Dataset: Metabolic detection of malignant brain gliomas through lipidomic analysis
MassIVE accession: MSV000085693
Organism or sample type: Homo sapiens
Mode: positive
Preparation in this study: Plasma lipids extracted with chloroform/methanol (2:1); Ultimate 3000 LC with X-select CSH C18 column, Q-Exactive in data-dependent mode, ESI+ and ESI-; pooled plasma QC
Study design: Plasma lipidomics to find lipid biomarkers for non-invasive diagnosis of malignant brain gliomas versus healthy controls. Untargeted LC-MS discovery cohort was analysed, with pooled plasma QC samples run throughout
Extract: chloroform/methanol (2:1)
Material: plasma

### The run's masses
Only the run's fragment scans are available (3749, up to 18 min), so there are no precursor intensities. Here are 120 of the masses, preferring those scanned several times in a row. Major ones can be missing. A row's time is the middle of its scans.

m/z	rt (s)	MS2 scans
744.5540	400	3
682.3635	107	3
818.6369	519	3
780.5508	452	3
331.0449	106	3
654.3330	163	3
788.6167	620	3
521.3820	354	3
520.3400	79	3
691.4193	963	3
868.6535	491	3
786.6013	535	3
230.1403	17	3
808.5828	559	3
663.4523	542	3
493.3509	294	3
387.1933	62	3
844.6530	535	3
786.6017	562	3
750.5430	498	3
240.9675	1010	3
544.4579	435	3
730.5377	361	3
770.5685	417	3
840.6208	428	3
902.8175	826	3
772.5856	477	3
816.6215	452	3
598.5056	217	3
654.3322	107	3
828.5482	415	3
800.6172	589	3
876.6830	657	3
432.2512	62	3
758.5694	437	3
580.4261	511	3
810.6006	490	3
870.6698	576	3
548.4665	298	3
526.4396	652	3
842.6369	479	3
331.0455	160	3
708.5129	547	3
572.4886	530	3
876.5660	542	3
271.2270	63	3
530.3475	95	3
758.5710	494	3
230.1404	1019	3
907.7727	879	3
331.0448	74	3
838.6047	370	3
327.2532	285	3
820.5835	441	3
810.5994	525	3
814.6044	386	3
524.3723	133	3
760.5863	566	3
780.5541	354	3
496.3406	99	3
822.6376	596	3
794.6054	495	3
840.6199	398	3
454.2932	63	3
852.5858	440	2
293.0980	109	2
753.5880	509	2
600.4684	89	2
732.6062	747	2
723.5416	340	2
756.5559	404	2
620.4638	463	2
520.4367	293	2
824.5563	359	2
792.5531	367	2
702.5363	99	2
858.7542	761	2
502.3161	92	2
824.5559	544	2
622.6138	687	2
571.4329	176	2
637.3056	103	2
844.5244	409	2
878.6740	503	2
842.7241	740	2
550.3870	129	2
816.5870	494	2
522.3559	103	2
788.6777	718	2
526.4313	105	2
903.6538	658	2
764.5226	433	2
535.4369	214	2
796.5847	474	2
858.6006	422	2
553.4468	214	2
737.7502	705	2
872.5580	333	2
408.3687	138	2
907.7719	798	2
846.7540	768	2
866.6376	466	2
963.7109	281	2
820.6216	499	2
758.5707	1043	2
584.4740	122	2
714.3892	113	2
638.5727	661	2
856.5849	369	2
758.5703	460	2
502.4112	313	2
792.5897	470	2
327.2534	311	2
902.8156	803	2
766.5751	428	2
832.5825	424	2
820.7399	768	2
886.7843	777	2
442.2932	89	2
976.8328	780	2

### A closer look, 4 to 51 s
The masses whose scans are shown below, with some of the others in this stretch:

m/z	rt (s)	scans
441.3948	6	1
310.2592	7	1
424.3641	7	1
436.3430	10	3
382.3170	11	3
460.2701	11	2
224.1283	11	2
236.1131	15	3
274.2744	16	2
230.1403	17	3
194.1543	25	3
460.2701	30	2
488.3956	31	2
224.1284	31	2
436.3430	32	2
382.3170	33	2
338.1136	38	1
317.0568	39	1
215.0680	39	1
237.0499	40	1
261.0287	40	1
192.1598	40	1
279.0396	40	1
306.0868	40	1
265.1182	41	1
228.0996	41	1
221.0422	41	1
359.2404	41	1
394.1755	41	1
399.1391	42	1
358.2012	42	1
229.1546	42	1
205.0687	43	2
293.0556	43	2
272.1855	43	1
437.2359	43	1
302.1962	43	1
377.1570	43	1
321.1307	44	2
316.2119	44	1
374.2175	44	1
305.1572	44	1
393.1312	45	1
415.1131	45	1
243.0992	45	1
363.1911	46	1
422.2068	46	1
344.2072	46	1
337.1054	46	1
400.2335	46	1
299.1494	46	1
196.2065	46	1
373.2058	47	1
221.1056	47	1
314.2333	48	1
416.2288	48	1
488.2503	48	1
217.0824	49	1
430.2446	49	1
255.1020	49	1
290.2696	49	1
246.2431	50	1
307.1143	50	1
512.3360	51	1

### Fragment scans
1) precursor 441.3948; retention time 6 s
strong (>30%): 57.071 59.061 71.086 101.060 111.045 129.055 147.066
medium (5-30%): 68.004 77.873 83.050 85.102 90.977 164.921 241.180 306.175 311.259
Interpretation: Ion C27H53O4+, likely [M+H]+ of C27H52O4; structure open. Likely class: Fatty Acyls.
Possible structures for C27H52O4 [M+H]+ (probability):
- CCCCCCCCCCCCCOC(=O)CCCCC(=O)OCCCCCCCC (in silico) 0.14
- something else 0.86
Fragment ions:
- 57.071 = C4H9+
- 71.086 = C5H11+
- 83.050 = C5H7O+
- 85.102 = C6H13+
- 101.060 = C5H9O2+
- 111.045 = C6H7O2+
- 129.055 = C6H9O3+
- 147.066 = C6H11O4+
- 311.259 = C19H35O3+

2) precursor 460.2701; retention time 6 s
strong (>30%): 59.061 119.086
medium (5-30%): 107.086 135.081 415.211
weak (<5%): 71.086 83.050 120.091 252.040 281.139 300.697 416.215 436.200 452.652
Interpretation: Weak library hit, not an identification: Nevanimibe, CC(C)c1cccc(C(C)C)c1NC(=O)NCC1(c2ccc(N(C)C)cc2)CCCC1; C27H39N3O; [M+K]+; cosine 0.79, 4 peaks. Formula: undetermined. Low-mass fragments fit 119.086 C9H11+, 107.086 C8H11+, 59.061 C2H7N2+.

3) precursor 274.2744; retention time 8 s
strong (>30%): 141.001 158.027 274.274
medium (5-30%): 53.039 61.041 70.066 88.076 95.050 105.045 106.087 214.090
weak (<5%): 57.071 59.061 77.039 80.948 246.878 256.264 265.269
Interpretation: Ion formula C16H36NO2+; adduct and structure open.

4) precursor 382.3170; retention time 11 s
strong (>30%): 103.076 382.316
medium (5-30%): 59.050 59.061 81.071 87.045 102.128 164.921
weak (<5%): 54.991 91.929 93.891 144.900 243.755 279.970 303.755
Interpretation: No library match. Tentative formulas, best first: C20H40N5O2+, score 0.15. Low-mass fragments fit 103.076 C5H11O2+, 102.128 C6H16N+, 87.045 C4H7O2+, 81.071 C6H9+, 59.061 C2H7N2+, 59.050 C3H7O+.

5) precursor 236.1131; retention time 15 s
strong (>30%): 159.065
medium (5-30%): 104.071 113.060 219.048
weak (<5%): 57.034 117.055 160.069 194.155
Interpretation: Likely triacetin, CC(=O)OCC(COC(C)=O)OC(C)=O or a close isomer (C9H14O6, [M+NH4]+).
Possible structures for C9H14O6 [M+NH4]+ (probability):
- triacetin, CC(=O)OCC(COC(C)=O)OC(C)=O 0.42
- 1,1-diacetyloxypropan-2-yl acetate, CC(=O)OC(C)C(OC(C)=O)OC(C)=O 0.04
- something else 0.54
Fragment ions:
- 57.034 = C3H5O+
- 113.060 = C6H9O2+
- 159.065 = C7H11O4+ (C2H7NO2 lost)

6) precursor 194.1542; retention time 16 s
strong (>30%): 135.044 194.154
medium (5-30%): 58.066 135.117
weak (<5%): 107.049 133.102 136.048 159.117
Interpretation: Ion C12H20NO+, likely [M+H]+ of C12H19NO; structure open.

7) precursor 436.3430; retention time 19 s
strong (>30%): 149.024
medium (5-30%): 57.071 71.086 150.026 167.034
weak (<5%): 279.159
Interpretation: Ion C26H46NO4+, likely [M+NH4]+ of C26H42O4; structure open.
Possible structures for C26H42O4 [M+NH4]+ (probability):
- Dinonyl phthalate, CCCCCCCCCOC(=O)c1ccccc1C(=O)OCCCCCCCCC 0.11
- Octyl decyl phthalate, CCCCCCCCCCOC(=O)c1ccccc1C(=O)OCCCCCCCC 0.05
- 1-O-heptyl 2-O-undecyl benzene-1,2-dicarboxylate, CCCCCCCCCCCOC(=O)c1ccccc1C(=O)OCCCCCCC 0.04
- bis(2-ethylheptyl) benzene-1,2-dicarboxylate, CCCCCC(CC)COC(=O)c1ccccc1C(=O)OCC(CC)CCCCC 0.03
- something else 0.77
Fragment ions:
- 57.071 = C4H9+
- 71.086 = C5H11+
- 149.024 = C8H5O3+
- 167.034 = C8H7O4+
- 279.159 = C16H23O4+

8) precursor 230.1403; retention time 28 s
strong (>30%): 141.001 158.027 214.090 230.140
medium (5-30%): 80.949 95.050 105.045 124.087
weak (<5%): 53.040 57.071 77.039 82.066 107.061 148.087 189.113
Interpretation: Tentative composition C11H20NO4+. A better scan would help confirm this. Some main peaks are unassigned, so the spectrum may be mixed.

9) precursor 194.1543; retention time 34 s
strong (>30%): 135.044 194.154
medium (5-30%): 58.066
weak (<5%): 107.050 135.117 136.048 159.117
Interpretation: Ion C12H20NO+, likely [M+H]+ of C12H19NO; structure open.

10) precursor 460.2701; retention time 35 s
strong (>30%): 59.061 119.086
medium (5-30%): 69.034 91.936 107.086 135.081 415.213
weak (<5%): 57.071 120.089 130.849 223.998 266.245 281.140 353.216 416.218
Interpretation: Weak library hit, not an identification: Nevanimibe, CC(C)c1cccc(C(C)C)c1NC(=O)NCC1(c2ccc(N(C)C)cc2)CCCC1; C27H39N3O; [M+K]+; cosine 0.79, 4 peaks. Formula: undetermined. Precursor loses C2H7N to 415.213. Low-mass fragments fit 119.086 C9H11+, 107.086 C8H11+, 69.034 C4H5O+, 59.061 C2H7N2+.

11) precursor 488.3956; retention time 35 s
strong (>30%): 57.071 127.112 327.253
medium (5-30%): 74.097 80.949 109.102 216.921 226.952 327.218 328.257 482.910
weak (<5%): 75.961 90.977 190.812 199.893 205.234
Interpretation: Tentative composition C27H54NO6+.
Fragment ions:
- 57.071 = C4H9+
- 109.102 = C8H13+
- 127.112 = C8H15O+
- 327.253 = C19H35O4+

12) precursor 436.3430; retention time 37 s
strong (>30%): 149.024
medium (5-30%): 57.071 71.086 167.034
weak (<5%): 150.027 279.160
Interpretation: Ion C26H46NO4+, likely [M+NH4]+ of C26H42O4; structure open.
Possible structures for C26H42O4 [M+NH4]+ (probability):
- Dinonyl phthalate, CCCCCCCCCOC(=O)c1ccccc1C(=O)OCCCCCCCCC 0.11
- Octyl decyl phthalate, CCCCCCCCCCOC(=O)c1ccccc1C(=O)OCCCCCCCC 0.05
- 1-O-heptyl 2-O-undecyl benzene-1,2-dicarboxylate, CCCCCCCCCCCOC(=O)c1ccccc1C(=O)OCCCCCCC 0.04
- bis(2-ethylheptyl) benzene-1,2-dicarboxylate, CCCCCC(CC)COC(=O)c1ccccc1C(=O)OCC(CC)CCCCC 0.03
- something else 0.77
Fragment ions:
- 57.071 = C4H9+
- 71.086 = C5H11+
- 149.024 = C8H5O3+
- 167.034 = C8H7O4+
- 279.160 = C16H23O4+

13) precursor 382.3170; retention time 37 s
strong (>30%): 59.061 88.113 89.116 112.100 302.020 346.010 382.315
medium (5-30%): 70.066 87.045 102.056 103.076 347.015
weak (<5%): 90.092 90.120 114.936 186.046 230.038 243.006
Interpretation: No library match. Formula: undetermined. Low-mass fragments fit 103.076 C5H11O2+, 102.056 C4H8NO2+, 88.113 C5H14N+, 87.045 C4H7O2+, 70.066 C4H8N+, 59.061 C2H7N2+.

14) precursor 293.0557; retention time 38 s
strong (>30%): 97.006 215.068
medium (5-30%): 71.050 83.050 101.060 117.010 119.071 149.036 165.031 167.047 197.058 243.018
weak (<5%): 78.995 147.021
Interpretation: Ion C7H19O8P2+, likely [M+H]+ of C7H18O8P2; structure open. Likely class: Organic phosphonic acids and derivatives. A better scan would help confirm this.
Possible structures for C7H18O8P2 [M+H]+ (probability):
- CP(=O)(O)OCC(CO)(CO)COP(C)(=O)O 0.37
- something else 0.63
Fragment ions:
- 71.050 = C4H7O+
- 83.050 = C5H7O+
- 97.006 = CH6O3P+
- 101.060 = C5H9O2+
- 119.071 = C5H11O3+
- 149.036 = C5H10O3P+
- 165.031 = C5H10O4P+
- 167.047 = C5H12O4P+
- 197.058 = C6H14O5P+ (CH5O3P lost)
- 243.018 = C6H13O6P2+

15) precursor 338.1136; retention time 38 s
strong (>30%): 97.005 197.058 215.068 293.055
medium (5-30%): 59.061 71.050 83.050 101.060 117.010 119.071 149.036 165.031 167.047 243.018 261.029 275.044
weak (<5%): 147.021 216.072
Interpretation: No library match. Formula: undetermined. Low-mass fragments fit 119.071 C5H11O3+, 83.050 C5H7O+, 71.050 C4H7O+, 59.061 C2H7N2+.

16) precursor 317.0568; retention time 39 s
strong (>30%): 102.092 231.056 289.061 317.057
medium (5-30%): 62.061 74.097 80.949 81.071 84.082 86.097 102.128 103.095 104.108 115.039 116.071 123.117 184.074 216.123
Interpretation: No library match. Formula: undetermined. Low-mass fragments fit 116.071 C5H10NO2+, 115.039 C5H7O3+, 104.108 C5H14NO+, 102.128 C6H16N+, 86.097 C5H12N+, 84.082 C5H10N+, 81.071 C6H9+, 74.097 C4H12N+, 62.061 C2H8NO+.

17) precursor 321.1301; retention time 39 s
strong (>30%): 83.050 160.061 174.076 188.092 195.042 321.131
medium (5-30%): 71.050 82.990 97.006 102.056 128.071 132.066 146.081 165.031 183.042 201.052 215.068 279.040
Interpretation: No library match. Formula: undetermined. Low-mass fragments fit 146.081 C6H12NO3+, 132.066 C5H10NO3+, 102.056 C4H8NO2+, 83.050 C5H7O+, 71.050 C4H7O+.

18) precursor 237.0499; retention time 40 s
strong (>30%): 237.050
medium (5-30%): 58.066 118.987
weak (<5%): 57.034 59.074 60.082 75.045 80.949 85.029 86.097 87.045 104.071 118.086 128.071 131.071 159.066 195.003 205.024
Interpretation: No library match. Formula: undetermined. Precursor loses CH4O to 205.024. Low-mass fragments fit 87.045 C4H7O2+, 85.029 C4H5O2+, 75.045 C3H7O2+, 58.066 C3H8N+, 57.034 C3H5O+.

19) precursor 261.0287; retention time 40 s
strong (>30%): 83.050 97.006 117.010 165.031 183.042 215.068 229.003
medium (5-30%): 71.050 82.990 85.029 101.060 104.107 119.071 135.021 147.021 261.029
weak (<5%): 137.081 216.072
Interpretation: Reads as calcium adduct ion (CaC8H13O7+).

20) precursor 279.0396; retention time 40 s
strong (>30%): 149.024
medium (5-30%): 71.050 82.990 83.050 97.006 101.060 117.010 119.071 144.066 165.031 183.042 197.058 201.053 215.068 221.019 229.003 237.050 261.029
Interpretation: Tentative composition C8H17KO6P+. This ion alone may not settle the call.

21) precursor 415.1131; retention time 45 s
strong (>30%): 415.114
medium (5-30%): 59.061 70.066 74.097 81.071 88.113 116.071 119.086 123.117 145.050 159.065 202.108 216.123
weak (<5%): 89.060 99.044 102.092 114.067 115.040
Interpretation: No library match. Tentative formulas, best first: C20H19N2O8+, score 0.13; C14H20N6O7P+, score 0.11. Low-mass fragments fit 123.117 C9H15+, 119.086 C9H11+, 116.071 C5H10NO2+, 115.040 C5H7O3+, 114.067 C4H8N3O+, 89.060 C4H9O2+, 88.113 C5H14N+, 81.071 C6H9+, 74.097 C4H12N+, 70.066 C4H8N+, 59.061 C2H7N2+. Commonly read as 89.060 (polyethylene glycol unit), 70.066 (proline immonium), though other structures fit.

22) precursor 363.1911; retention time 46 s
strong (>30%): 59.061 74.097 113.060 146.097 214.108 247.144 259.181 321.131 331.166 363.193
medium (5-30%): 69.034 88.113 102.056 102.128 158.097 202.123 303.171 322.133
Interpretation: Likely Remifentanil Acid, CCC(=O)N(c1ccccc1)C1(C(=O)OC)CCN(CCC(=O)O)CC1 (C19H26N2O5, [M+H]+).
Possible structures for C19H26N2O5 [M+H]+ (probability):
- Remifentanil Acid, CCC(=O)N(c1ccccc1)C1(C(=O)OC)CCN(CCC(=O)O)CC1 0.71
- something else 0.29
Fragment ions:
- 59.061 = C2H7N2+
- 69.034 = C4H5O+
- 74.097 = C4H12N+
- 88.113 = C5H14N+
- 102.056 = C4H8NO2+
- 102.128 = C6H16N+
- 113.060 = C6H9O2+
- 146.097 = C10H12N+
- 158.097 = C11H12N+
- 202.123 = C13H16NO+
- 214.108 = C10H16NO4+
- 247.144 = C14H19N2O2+
- 259.181 = C16H23N2O+
- 303.171 = C17H23N2O3+ (C2H4O2 lost)
- 331.166 = C18H23N2O4+ (CH4O lost)
- 363.193 = C19H27N2O5+ precursor

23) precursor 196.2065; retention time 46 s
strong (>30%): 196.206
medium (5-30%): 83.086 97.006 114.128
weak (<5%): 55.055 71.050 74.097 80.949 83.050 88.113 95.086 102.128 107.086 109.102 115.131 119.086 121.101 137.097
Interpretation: [M+H]+ of C13H25N; best candidate, uncertain: N,N-Dicyclohexylmethylamine, CN(C1CCCCC1)C1CCCCC1.
Possible structures for C13H25N [M+H]+ (probability):
- N,N-Dicyclohexylmethylamine, CN(C1CCCCC1)C1CCCCC1 0.56
- N-hept-6-enylcyclohexanamine, C=CCCCCCNC1CCCCC1 0.07
- something else 0.37
Fragment ions:
- 55.055 = C4H7+
- 83.086 = C6H11+
- 88.113 = C5H14N+
- 95.086 = C7H11+
- 102.128 = C6H16N+ (C7H10 lost)
- 107.086 = C8H11+
- 109.102 = C8H13+ (C5H13N lost)
- 114.128 = C7H16N+ (C6H10 lost)
- 196.206 = C13H26N+ precursor

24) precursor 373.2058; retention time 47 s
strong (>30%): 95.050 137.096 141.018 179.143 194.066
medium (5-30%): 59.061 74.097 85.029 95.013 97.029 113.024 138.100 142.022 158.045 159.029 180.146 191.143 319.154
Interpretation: Tentative composition C18H30NO7+. The selected precursor is its M+1 isotope peak.

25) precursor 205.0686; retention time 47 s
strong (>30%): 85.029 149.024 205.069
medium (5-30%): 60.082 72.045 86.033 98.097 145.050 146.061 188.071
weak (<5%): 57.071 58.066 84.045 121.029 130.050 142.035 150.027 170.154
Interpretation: Likely Mannitol, OCC(O)C(O)C(O)C(O)CO or a close isomer (C6H14O6, [M+Na]+).

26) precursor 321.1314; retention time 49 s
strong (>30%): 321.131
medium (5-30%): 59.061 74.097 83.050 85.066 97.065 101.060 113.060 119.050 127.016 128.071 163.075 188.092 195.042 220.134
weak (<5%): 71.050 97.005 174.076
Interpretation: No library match. Tentative formulas, best first: C13H17N6O4+, score 0.14. Low-mass fragments fit 85.066 C5H9O+, 83.050 C5H7O+, 74.097 C4H12N+, 71.050 C4H7O+, 59.061 C2H7N2+.

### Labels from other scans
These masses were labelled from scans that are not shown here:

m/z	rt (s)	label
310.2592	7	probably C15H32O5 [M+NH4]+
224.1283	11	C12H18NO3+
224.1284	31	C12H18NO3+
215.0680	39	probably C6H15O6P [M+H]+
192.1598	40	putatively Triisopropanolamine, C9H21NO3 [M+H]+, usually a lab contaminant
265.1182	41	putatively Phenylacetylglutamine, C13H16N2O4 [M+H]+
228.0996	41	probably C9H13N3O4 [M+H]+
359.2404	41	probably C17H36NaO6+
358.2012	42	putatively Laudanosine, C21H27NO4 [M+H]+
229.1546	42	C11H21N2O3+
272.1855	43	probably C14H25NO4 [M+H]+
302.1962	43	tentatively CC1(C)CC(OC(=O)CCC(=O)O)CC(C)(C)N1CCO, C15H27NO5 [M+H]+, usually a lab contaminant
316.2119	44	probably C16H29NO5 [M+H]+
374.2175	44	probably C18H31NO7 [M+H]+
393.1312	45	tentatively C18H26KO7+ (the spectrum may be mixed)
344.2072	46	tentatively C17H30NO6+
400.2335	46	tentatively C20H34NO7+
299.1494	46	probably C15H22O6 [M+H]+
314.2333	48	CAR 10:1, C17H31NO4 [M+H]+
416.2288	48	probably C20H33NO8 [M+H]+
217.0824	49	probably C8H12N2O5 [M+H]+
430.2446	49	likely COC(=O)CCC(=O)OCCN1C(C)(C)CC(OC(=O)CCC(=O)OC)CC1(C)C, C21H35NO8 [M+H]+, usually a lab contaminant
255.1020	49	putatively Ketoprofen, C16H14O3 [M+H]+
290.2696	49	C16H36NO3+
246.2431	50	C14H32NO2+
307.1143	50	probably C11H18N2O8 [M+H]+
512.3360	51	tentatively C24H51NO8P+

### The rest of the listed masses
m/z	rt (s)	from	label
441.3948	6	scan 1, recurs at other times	probably C27H52O4 [M+H]+ (perhaps background, or a peak's tail)
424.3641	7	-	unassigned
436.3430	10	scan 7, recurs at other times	probably C26H42O4 [M+NH4]+ (perhaps background, or a peak's tail)
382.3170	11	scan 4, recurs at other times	unassigned (perhaps background, or a peak's tail)
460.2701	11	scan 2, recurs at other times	unassigned (perhaps background, or a peak's tail)
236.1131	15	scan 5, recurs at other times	likely triacetin or an isomer, C9H14O6 [M+NH4]+ (perhaps background, or a peak's tail)
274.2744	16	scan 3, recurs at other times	probably C16H36NO2+ (perhaps background, or a peak's tail)
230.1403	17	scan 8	tentatively C11H20NO4+ (the spectrum may be mixed)
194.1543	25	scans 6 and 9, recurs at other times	probably C12H19NO [M+H]+ (perhaps background, or a peak's tail)
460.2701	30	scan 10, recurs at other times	unassigned (perhaps background, or a peak's tail)
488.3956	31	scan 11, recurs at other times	tentatively C27H54NO6+ (perhaps background, or a peak's tail)
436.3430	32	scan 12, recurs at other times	probably C26H42O4 [M+NH4]+ (perhaps background, or a peak's tail)
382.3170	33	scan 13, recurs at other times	unassigned (perhaps background, or a peak's tail)
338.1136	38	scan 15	unassigned
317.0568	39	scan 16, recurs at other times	unassigned (perhaps background, or a peak's tail)
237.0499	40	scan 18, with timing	probably [M+Na]+ of the molecule that gives 215.0680 (C6H15O6P)
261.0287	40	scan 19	probably a calcium adduct ion
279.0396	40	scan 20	tentatively C8H17KO6P+
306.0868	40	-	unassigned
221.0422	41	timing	probably [M+K]+ of the molecule that gives 205.0687 (likely Mannitol or an isomer)
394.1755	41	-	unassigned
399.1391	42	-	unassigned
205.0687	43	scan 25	likely Mannitol or an isomer, C6H14O6 [M+Na]+
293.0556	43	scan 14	probably C7H18O8P2 [M+H]+
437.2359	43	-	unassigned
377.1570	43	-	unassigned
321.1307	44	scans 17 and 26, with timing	probably [M+Na]+ of the molecule that gives 299.1494 (C15H22O6)
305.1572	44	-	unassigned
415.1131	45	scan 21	unassigned
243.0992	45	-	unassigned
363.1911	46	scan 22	likely Remifentanil Acid, C19H26N2O5 [M+H]+
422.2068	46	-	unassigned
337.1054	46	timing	probably [M+K]+ of the molecule that gives 299.1494 (C15H22O6)
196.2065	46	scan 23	tentatively N,N-Dicyclohexylmethylamine, C13H25N [M+H]+, usually a lab contaminant
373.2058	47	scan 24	perhaps an isotope peak of C18H30NO7+
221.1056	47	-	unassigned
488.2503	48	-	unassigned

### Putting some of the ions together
- At 39 s, 2 masses probably come from one molecule, C6H15O6P: 215.0680 [M+H]+ and 237.0499 [M+Na]+.
- At 43 s, 2 masses probably come from one molecule, likely Mannitol or an isomer (C6H14O6): 205.0687 [M+Na]+ and 221.0422 [M+K]+.
- At 46 s, 3 masses probably come from one molecule, C15H22O6: 299.1494 [M+H]+, 321.1307 [M+Na]+ and 337.1054 [M+K]+.